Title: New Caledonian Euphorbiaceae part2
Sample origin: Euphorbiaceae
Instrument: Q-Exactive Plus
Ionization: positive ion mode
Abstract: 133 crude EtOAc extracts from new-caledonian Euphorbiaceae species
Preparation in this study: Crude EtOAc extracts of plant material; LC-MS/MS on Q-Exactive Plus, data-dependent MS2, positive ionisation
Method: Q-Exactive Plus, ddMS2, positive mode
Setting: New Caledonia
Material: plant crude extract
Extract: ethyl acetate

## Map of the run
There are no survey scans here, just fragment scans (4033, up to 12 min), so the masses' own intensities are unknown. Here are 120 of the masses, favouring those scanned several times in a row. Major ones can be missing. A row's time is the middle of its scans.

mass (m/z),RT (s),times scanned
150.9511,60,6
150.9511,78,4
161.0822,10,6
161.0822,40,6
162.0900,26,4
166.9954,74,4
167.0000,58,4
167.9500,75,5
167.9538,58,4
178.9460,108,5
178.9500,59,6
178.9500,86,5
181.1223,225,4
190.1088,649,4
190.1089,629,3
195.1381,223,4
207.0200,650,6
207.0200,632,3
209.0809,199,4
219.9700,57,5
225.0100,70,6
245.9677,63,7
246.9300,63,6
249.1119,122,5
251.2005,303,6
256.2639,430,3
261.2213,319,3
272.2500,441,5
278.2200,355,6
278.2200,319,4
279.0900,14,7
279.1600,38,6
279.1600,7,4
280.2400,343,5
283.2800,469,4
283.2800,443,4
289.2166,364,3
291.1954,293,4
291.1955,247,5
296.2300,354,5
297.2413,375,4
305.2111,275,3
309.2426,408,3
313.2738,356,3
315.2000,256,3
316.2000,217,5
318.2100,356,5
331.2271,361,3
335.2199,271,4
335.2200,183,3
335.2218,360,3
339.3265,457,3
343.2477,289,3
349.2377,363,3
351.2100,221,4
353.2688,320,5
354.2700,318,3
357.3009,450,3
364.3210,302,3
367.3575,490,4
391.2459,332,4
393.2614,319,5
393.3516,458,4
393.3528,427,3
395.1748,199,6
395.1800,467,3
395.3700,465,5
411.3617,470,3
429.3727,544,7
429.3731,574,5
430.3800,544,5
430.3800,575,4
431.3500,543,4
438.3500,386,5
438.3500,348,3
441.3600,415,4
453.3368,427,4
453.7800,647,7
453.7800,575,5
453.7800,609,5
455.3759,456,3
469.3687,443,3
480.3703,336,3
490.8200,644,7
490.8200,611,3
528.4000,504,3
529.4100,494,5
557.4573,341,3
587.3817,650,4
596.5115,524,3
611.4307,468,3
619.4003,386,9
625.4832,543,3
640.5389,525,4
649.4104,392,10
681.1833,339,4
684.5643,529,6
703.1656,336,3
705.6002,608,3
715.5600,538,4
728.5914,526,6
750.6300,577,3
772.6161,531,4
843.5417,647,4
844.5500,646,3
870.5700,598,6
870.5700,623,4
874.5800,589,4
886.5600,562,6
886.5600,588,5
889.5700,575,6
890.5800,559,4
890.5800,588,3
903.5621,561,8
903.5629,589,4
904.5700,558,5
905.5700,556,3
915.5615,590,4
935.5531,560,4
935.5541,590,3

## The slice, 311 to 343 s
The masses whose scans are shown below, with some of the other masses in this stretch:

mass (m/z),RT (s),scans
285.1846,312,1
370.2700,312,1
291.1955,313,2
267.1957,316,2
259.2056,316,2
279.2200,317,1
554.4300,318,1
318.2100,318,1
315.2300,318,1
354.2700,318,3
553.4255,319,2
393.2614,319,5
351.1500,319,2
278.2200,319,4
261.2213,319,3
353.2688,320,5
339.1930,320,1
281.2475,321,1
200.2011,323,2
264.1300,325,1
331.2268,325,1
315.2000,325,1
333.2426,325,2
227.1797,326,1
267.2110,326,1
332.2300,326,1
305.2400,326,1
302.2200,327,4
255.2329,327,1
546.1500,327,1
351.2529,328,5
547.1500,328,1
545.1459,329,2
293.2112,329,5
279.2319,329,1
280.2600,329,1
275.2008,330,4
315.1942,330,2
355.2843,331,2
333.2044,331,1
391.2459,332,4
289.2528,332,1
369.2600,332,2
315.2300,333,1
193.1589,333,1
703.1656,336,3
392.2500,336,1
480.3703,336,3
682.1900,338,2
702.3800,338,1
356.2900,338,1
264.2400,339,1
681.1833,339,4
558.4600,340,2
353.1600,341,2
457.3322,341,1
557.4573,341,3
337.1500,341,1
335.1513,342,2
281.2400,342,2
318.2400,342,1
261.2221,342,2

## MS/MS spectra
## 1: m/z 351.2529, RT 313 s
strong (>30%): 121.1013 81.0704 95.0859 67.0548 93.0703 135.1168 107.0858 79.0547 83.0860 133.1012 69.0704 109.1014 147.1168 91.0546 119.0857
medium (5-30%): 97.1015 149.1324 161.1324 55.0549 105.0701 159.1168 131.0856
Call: [M+H]+ of C21H34O4. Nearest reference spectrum 10-Gingerol, CCCCCCCCCC(O)CC(=O)CCc1ccc(O)c(OC)c1; the fit is partial, so an isomer is as likely. Chain isomers are possible. Compound class: Phenols.
Peak formulas, by exact mass: 55.0549 C4H7+ | 67.0548 C5H7+ | 69.0704 C5H9+ | 79.0547 C6H7+ | 81.0704 C6H9+ | 83.0860 C6H11+ | 91.0546 C7H7+ | 93.0703 C7H9+ | 95.0859 C7H11+ | 97.1015 C7H13+ | 105.0701 C8H9+ | 107.0858 C8H11+ | 109.1014 C8H13+ | 119.0857 C9H11+ | 149.1324 C11H17+

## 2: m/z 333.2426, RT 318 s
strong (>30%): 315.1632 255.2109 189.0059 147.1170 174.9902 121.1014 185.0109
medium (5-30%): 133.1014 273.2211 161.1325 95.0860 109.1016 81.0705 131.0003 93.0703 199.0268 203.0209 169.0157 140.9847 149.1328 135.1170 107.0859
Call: Fragments with one fitting formula: 161.1325 C12H17+, 149.1328 C11H17+, 109.1016 C8H13+, 107.0859 C8H11+, 95.0860 C7H11+, 93.0703 C7H9+, 81.0705 C6H9+.

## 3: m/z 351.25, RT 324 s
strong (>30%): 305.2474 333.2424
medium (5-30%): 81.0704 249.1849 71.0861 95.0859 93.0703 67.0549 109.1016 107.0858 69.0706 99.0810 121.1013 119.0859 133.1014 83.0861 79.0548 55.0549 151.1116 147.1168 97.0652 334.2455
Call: Fragments with one fitting formula: 119.0859 C9H11+, 109.1016 C8H13+, 107.0858 C8H11+, 99.0810 C6H11O+, 97.0652 C6H9O+, 95.0859 C7H11+, 93.0703 C7H9+, 83.0861 C6H11+, 81.0704 C6H9+, 79.0548 C6H7+, 71.0861 C5H11+, 69.0706 C5H9+, 67.0549 C5H7+, 55.0549 C4H7+.

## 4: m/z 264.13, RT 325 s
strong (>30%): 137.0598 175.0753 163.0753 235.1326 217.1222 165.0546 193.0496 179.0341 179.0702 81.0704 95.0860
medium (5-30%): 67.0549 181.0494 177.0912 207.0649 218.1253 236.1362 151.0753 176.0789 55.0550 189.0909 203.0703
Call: Likely calcium adduct ion: CaC10H26NO2S+. (p = 0.56)

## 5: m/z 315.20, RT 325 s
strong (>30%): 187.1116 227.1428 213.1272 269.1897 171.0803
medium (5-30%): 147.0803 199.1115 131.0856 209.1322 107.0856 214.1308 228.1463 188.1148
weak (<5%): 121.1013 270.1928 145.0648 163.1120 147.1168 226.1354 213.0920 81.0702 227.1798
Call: Fragments with one fitting formula: 107.0856 C8H11+.

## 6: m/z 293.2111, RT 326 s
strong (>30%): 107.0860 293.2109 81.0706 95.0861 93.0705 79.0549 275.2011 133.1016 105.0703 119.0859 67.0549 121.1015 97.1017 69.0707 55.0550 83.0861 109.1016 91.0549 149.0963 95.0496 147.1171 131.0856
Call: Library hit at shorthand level: FA 18:3;O2 | C18H30O4 | [M+H-H2O]+. (fatty acid).
Peak formulas, by exact mass: 55.0550 C4H7+ | 67.0549 C5H7+ | 69.0707 C5H9+ | 79.0549 C6H7+ | 81.0706 C6H9+ | 83.0861 C6H11+ | 91.0549 C7H7+ | 93.0705 C7H9+ | 95.0496 C6H7O+ | 95.0861 C7H11+ | 97.1017 C7H13+ | 105.0703 C8H9+ | 107.0860 C8H11+ | 109.1016 C8H13+ | 119.0859 C9H11+ | 131.0856 C10H11+ | 149.0963 C10H13O+ | 275.2011 C18H27O2+ (loss of H2O) | 293.2109 C18H29O3+ precursor

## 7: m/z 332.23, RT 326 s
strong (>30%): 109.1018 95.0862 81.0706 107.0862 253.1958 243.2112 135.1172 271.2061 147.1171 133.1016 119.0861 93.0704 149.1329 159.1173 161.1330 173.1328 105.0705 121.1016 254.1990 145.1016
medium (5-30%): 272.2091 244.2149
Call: Ion formula C21H31O3+; adduct and structure open. What was isolated is the M+1 isotope of that ion. (p = 0.97)

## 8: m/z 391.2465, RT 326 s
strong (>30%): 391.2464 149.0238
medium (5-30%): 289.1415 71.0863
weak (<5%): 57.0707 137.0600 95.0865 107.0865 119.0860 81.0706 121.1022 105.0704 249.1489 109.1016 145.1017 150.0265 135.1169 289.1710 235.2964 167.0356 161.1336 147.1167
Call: Fragments with one fitting formula: 71.0863 C5H11+, 57.0707 C4H9+.

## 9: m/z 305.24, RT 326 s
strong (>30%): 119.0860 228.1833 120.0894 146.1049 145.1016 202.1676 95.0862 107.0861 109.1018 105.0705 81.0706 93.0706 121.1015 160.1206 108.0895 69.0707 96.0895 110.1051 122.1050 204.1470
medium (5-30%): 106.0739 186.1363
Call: Fragments with one fitting formula: 105.0705 C8H9+, 95.0862 C7H11+, 93.0706 C7H9+, 81.0706 C6H9+, 69.0707 C5H9+.

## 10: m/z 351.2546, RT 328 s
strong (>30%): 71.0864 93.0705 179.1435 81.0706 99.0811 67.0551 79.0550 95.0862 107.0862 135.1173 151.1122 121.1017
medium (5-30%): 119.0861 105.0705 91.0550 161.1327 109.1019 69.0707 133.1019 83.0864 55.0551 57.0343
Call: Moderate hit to 10-Gingerol, CCCCCCCCCC(O)CC(=O)CCc1ccc(O)c(OC)c1; C21H34O4 as [M+H]+. The formula is firmer than the structure. Branching and double-bond position are not determined by this spectrum. Compound class: Phenols.
Peak formulas, by exact mass: 55.0551 C4H7+ | 57.0343 C3H5O+ | 67.0551 C5H7+ | 69.0707 C5H9+ | 71.0864 C5H11+ | 79.0550 C6H7+ | 81.0706 C6H9+ | 83.0864 C6H11+ | 91.0550 C7H7+ | 93.0705 C7H9+ | 95.0862 C7H11+ | 105.0705 C8H9+ | 107.0862 C8H11+ | 109.1019 C8H13+ | 119.0861 C9H11+

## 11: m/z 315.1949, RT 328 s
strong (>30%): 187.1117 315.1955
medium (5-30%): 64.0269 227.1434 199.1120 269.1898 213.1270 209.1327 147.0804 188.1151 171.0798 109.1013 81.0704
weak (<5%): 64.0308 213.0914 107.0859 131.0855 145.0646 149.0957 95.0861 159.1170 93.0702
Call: Formula C20H26O3, ion [M+H]+. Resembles 1,4a-dimethyl-9-oxo-7-propan-2-yl-3,4,10,10a-tetrahydro-2H-phenanthrene-1-carboxylic acid (CC(C)c1ccc2c(c1)C(=O)CC1C(C)(C(=O)O)CCCC21C) but not peak for peak; possibly an isomer. Belongs to Prenol lipids.
Peak formulas, by exact mass: 81.0704 C6H9+ | 107.0859 C8H11+ | 109.1013 C8H13+ | 131.0855 C10H11+ | 145.0646 C10H9O+ | 147.0804 C10H11O+ | 149.0957 C10H13O+ | 159.1170 C12H15+ | 187.1117 C13H15O+ | 199.1120 C14H15O+ | 209.1327 C16H17+ | 213.1270 C15H17O+ | 227.1434 C16H19O+ (loss of C4H8O2) | 269.1898 C19H25O+ (loss of CH2O2) | 315.1955 C20H27O3+ precursor

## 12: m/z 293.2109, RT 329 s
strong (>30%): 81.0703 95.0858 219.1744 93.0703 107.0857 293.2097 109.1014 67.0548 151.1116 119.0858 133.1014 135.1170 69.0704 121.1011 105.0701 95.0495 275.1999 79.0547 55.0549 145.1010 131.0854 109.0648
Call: Lipid FA 18:3;O2 (C18H30O4, [M+H-H2O]+), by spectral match. The places of the oxygens and of any double bond are not determined. (fatty acid).
Peak formulas, by exact mass: 55.0549 C4H7+ | 67.0548 C5H7+ | 69.0704 C5H9+ | 79.0547 C6H7+ | 81.0703 C6H9+ | 93.0703 C7H9+ | 95.0495 C6H7O+ | 95.0858 C7H11+ | 105.0701 C8H9+ | 107.0857 C8H11+ | 109.0648 C7H9O+ | 109.1014 C8H13+ | 119.0858 C9H11+ | 131.0854 C10H11+ | 145.1010 C11H13+ | 151.1116 C10H15O+ | 293.2097 C18H29O3+ precursor

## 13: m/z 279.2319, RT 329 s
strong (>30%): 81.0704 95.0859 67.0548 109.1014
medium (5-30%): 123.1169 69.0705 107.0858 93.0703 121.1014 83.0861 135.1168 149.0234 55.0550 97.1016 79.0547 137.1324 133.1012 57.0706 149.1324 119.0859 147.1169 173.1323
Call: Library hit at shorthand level: FA 18:2;O | C18H32O3 | [M+H-H2O]+. Class: fatty acid.
Peak formulas, by exact mass: 55.0550 C4H7+ | 57.0706 C4H9+ | 67.0548 C5H7+ | 69.0705 C5H9+ | 79.0547 C6H7+ | 81.0704 C6H9+ | 83.0861 C6H11+ | 93.0703 C7H9+ | 95.0859 C7H11+ | 97.1016 C7H13+ | 107.0858 C8H11+ | 109.1014 C8H13+ | 119.0859 C9H11+ | 137.1324 C10H17+ | 149.1324 C11H17+

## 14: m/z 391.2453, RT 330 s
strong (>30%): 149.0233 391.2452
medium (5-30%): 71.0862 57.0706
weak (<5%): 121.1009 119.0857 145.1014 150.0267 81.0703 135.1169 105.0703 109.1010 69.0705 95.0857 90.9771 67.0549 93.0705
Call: Fragments with one fitting formula: 71.0862 C5H11+, 57.0706 C4H9+.

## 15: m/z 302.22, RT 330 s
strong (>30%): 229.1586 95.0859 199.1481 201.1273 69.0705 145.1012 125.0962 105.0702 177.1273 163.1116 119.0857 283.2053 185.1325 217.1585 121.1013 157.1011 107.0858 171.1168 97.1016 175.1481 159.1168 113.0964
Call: Best ion formula, uncertain: C20H29O2+. What was isolated is the M+1 isotope of that ion. (p = 0.60)

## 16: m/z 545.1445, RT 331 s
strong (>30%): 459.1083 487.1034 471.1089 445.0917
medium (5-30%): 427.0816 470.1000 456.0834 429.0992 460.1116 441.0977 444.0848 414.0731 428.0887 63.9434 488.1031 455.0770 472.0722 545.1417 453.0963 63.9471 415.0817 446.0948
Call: Unassigned.

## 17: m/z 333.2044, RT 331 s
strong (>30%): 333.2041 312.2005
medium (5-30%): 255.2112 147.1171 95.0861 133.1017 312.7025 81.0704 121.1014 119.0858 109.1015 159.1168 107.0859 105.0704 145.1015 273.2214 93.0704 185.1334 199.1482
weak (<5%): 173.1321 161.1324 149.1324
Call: Fragments with one fitting formula: 161.1324 C12H17+, 159.1168 C12H15+, 149.1324 C11H17+, 145.1015 C11H13+, 119.0858 C9H11+, 109.1015 C8H13+, 107.0859 C8H11+, 105.0704 C8H9+, 95.0861 C7H11+, 93.0704 C7H9+, 81.0704 C6H9+.

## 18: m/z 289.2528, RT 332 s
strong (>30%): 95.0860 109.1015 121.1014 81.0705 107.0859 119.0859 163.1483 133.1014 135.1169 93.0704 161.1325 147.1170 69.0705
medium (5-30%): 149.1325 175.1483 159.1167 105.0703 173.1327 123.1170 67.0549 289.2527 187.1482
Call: Lipid FA 20:3 (C20H34O2, [M+H-H2O]+), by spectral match. Class: fatty acid.
Peak formulas, by exact mass: 67.0549 C5H7+ | 69.0705 C5H9+ | 81.0705 C6H9+ | 93.0704 C7H9+ | 95.0860 C7H11+ | 105.0703 C8H9+ | 107.0859 C8H11+ | 109.1015 C8H13+ | 119.0859 C9H11+ | 149.1325 C11H17+ | 159.1167 C12H15+ | 161.1325 C12H17+ | 163.1483 C12H19+ | 173.1327 C13H17+ | 175.1483 C13H19+ | 187.1482 C14H19+ | 289.2527 C20H33O+ precursor

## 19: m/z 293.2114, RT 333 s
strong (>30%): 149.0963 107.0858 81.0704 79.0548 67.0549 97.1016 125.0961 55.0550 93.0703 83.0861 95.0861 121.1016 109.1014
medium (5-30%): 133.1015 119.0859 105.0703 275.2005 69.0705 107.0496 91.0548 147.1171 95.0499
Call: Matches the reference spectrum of FA 18:3;O2: C18H30O4, ion [M+H-H2O]+. Compound class: fatty acid.
Peak formulas, by exact mass: 55.0550 C4H7+ | 67.0549 C5H7+ | 69.0705 C5H9+ | 79.0548 C6H7+ | 81.0704 C6H9+ | 83.0861 C6H11+ | 91.0548 C7H7+ | 93.0703 C7H9+ | 95.0499 C6H7O+ | 95.0861 C7H11+ | 97.1016 C7H13+ | 105.0703 C8H9+ | 107.0496 C7H7O+ | 107.0858 C8H11+ | 109.1014 C8H13+ | 119.0859 C9H11+ | 125.0961 C8H13O+ | 149.0963 C10H13O+ | 275.2005 C18H27O2+ (loss of H2O)

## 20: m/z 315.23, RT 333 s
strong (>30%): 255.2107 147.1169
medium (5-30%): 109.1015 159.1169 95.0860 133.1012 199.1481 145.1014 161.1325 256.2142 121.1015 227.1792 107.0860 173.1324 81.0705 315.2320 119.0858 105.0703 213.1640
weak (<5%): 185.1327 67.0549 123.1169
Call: Fragments with one fitting formula: 173.1324 C13H17+, 161.1325 C12H17+, 159.1169 C12H15+, 119.0858 C9H11+, 109.1015 C8H13+, 107.0860 C8H11+, 105.0703 C8H9+, 95.0860 C7H11+, 81.0705 C6H9+.

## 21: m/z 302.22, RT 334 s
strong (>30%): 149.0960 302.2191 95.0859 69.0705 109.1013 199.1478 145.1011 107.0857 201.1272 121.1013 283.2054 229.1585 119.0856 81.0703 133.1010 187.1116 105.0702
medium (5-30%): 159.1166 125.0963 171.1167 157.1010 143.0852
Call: Best ion formula, uncertain: C20H29O2+. What was isolated is the M+1 isotope of that ion. (p = 0.67)

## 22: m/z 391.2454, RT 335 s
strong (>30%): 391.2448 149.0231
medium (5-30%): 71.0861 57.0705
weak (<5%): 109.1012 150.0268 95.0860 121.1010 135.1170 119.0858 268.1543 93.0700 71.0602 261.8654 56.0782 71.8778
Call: Fragments with one fitting formula: 71.0861 C5H11+, 57.0705 C4H9+.

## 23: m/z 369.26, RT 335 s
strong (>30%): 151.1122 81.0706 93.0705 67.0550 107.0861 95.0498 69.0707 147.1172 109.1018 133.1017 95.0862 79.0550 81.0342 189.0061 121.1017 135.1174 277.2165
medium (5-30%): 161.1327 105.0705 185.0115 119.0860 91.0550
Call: Fragments with one fitting formula: 161.1327 C12H17+, 151.1122 C10H15O+, 119.0860 C9H11+, 109.1018 C8H13+, 107.0861 C8H11+, 105.0705 C8H9+, 95.0862 C7H11+, 95.0498 C6H7O+, 93.0705 C7H9+, 91.0550 C7H7+, 81.0706 C6H9+, 81.0342 C5H5O+, 79.0550 C6H7+, 69.0707 C5H9+, 67.0550 C5H7+. Often a marker: 91.0550 (benzyl or tropylium); isomers are possible.

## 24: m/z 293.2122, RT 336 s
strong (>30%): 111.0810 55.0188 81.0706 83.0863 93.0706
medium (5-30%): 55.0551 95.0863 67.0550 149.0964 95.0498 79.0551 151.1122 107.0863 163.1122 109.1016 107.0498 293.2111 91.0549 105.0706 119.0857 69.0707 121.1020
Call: Fragments with one fitting formula: 163.1122 C11H15O+, 151.1122 C10H15O+, 149.0964 C10H13O+, 119.0857 C9H11+, 111.0810 C7H11O+, 109.1016 C8H13+, 107.0863 C8H11+, 107.0498 C7H7O+, 105.0706 C8H9+, 95.0863 C7H11+, 95.0498 C6H7O+, 93.0706 C7H9+, 91.0549 C7H7+, 83.0863 C6H11+, 81.0706 C6H9+, 79.0551 C6H7+, 69.0707 C5H9+, 67.0550 C5H7+. Often a marker: 91.0549 (benzyl or tropylium); isomers are possible.

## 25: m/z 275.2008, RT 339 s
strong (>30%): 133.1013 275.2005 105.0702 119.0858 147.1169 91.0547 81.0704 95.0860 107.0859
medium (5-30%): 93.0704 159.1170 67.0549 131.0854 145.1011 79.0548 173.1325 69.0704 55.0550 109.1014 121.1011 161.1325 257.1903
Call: Lipid FA 18:4;O (C18H28O3, [M+H-H2O]+), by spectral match. Compound class: fatty acid.
Peak formulas, by exact mass: 55.0550 C4H7+ | 67.0549 C5H7+ | 69.0704 C5H9+ | 79.0548 C6H7+ | 81.0704 C6H9+ | 91.0547 C7H7+ | 93.0704 C7H9+ | 95.0860 C7H11+ | 105.0702 C8H9+ | 107.0859 C8H11+ | 109.1014 C8H13+ | 119.0858 C9H11+ | 131.0854 C10H11+ | 145.1011 C11H13+ | 159.1170 C12H15+ | 161.1325 C12H17+ | 173.1325 C13H17+ | 257.1903 C18H25O+ (loss of H2O) | 275.2005 C18H27O2+ precursor

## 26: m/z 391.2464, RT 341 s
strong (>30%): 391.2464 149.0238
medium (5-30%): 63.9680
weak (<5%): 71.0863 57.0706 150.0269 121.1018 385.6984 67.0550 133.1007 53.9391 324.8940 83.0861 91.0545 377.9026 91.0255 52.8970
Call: Fragments with one fitting formula: 71.0863 C5H11+, 57.0706 C4H9+.

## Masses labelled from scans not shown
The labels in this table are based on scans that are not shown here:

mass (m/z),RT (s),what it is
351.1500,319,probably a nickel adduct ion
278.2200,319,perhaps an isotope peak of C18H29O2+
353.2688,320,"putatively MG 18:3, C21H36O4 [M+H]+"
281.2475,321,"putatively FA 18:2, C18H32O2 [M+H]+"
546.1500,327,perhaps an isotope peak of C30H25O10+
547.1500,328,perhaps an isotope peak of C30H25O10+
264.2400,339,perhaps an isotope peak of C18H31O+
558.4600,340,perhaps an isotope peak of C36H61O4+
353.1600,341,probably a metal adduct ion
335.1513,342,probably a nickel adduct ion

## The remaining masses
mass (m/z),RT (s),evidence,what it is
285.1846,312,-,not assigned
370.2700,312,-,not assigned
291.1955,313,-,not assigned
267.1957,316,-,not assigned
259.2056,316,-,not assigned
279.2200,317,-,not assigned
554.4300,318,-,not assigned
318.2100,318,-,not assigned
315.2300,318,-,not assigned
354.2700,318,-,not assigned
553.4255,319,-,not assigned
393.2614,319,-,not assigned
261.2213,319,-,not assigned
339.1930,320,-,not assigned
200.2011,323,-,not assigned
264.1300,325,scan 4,probably a calcium adduct ion
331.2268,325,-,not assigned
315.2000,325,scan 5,not assigned
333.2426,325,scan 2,not assigned
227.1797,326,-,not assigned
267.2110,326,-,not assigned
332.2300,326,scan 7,perhaps an isotope peak of C21H31O3+
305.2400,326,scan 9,not assigned
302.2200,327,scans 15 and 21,perhaps an isotope peak of C20H29O2+
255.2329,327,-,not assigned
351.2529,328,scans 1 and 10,"tentatively 10-Gingerol or an isomer, C21H34O4 [M+H]+"
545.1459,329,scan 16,not assigned
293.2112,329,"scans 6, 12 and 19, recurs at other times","putatively FA 18:3;O2, C18H30O4 [M+H-H2O]+ (perhaps background, or a peak's tail)"
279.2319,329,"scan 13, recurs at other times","putatively FA 18:2;O, C18H32O3 [M+H-H2O]+ (perhaps background, or a peak's tail)"
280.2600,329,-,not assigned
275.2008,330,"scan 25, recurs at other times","putatively FA 18:4;O, C18H28O3 [M+H-H2O]+ (perhaps background, or a peak's tail)"
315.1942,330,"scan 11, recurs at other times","tentatively 1,4a-dimethyl-9-oxo-7-propan-2-yl-3,4,10,10a-tetrahydro-2H-phenanthrene-1-carboxylic acid or an isomer, C20H26O3 [M+H]+ (perhaps background, or a peak's tail)"
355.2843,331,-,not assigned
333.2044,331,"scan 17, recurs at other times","not assigned (perhaps background, or a peak's tail)"
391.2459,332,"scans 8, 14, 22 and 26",not assigned
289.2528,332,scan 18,"putatively FA 20:3, C20H34O2 [M+H-H2O]+"
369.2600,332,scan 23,not assigned
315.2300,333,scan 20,not assigned
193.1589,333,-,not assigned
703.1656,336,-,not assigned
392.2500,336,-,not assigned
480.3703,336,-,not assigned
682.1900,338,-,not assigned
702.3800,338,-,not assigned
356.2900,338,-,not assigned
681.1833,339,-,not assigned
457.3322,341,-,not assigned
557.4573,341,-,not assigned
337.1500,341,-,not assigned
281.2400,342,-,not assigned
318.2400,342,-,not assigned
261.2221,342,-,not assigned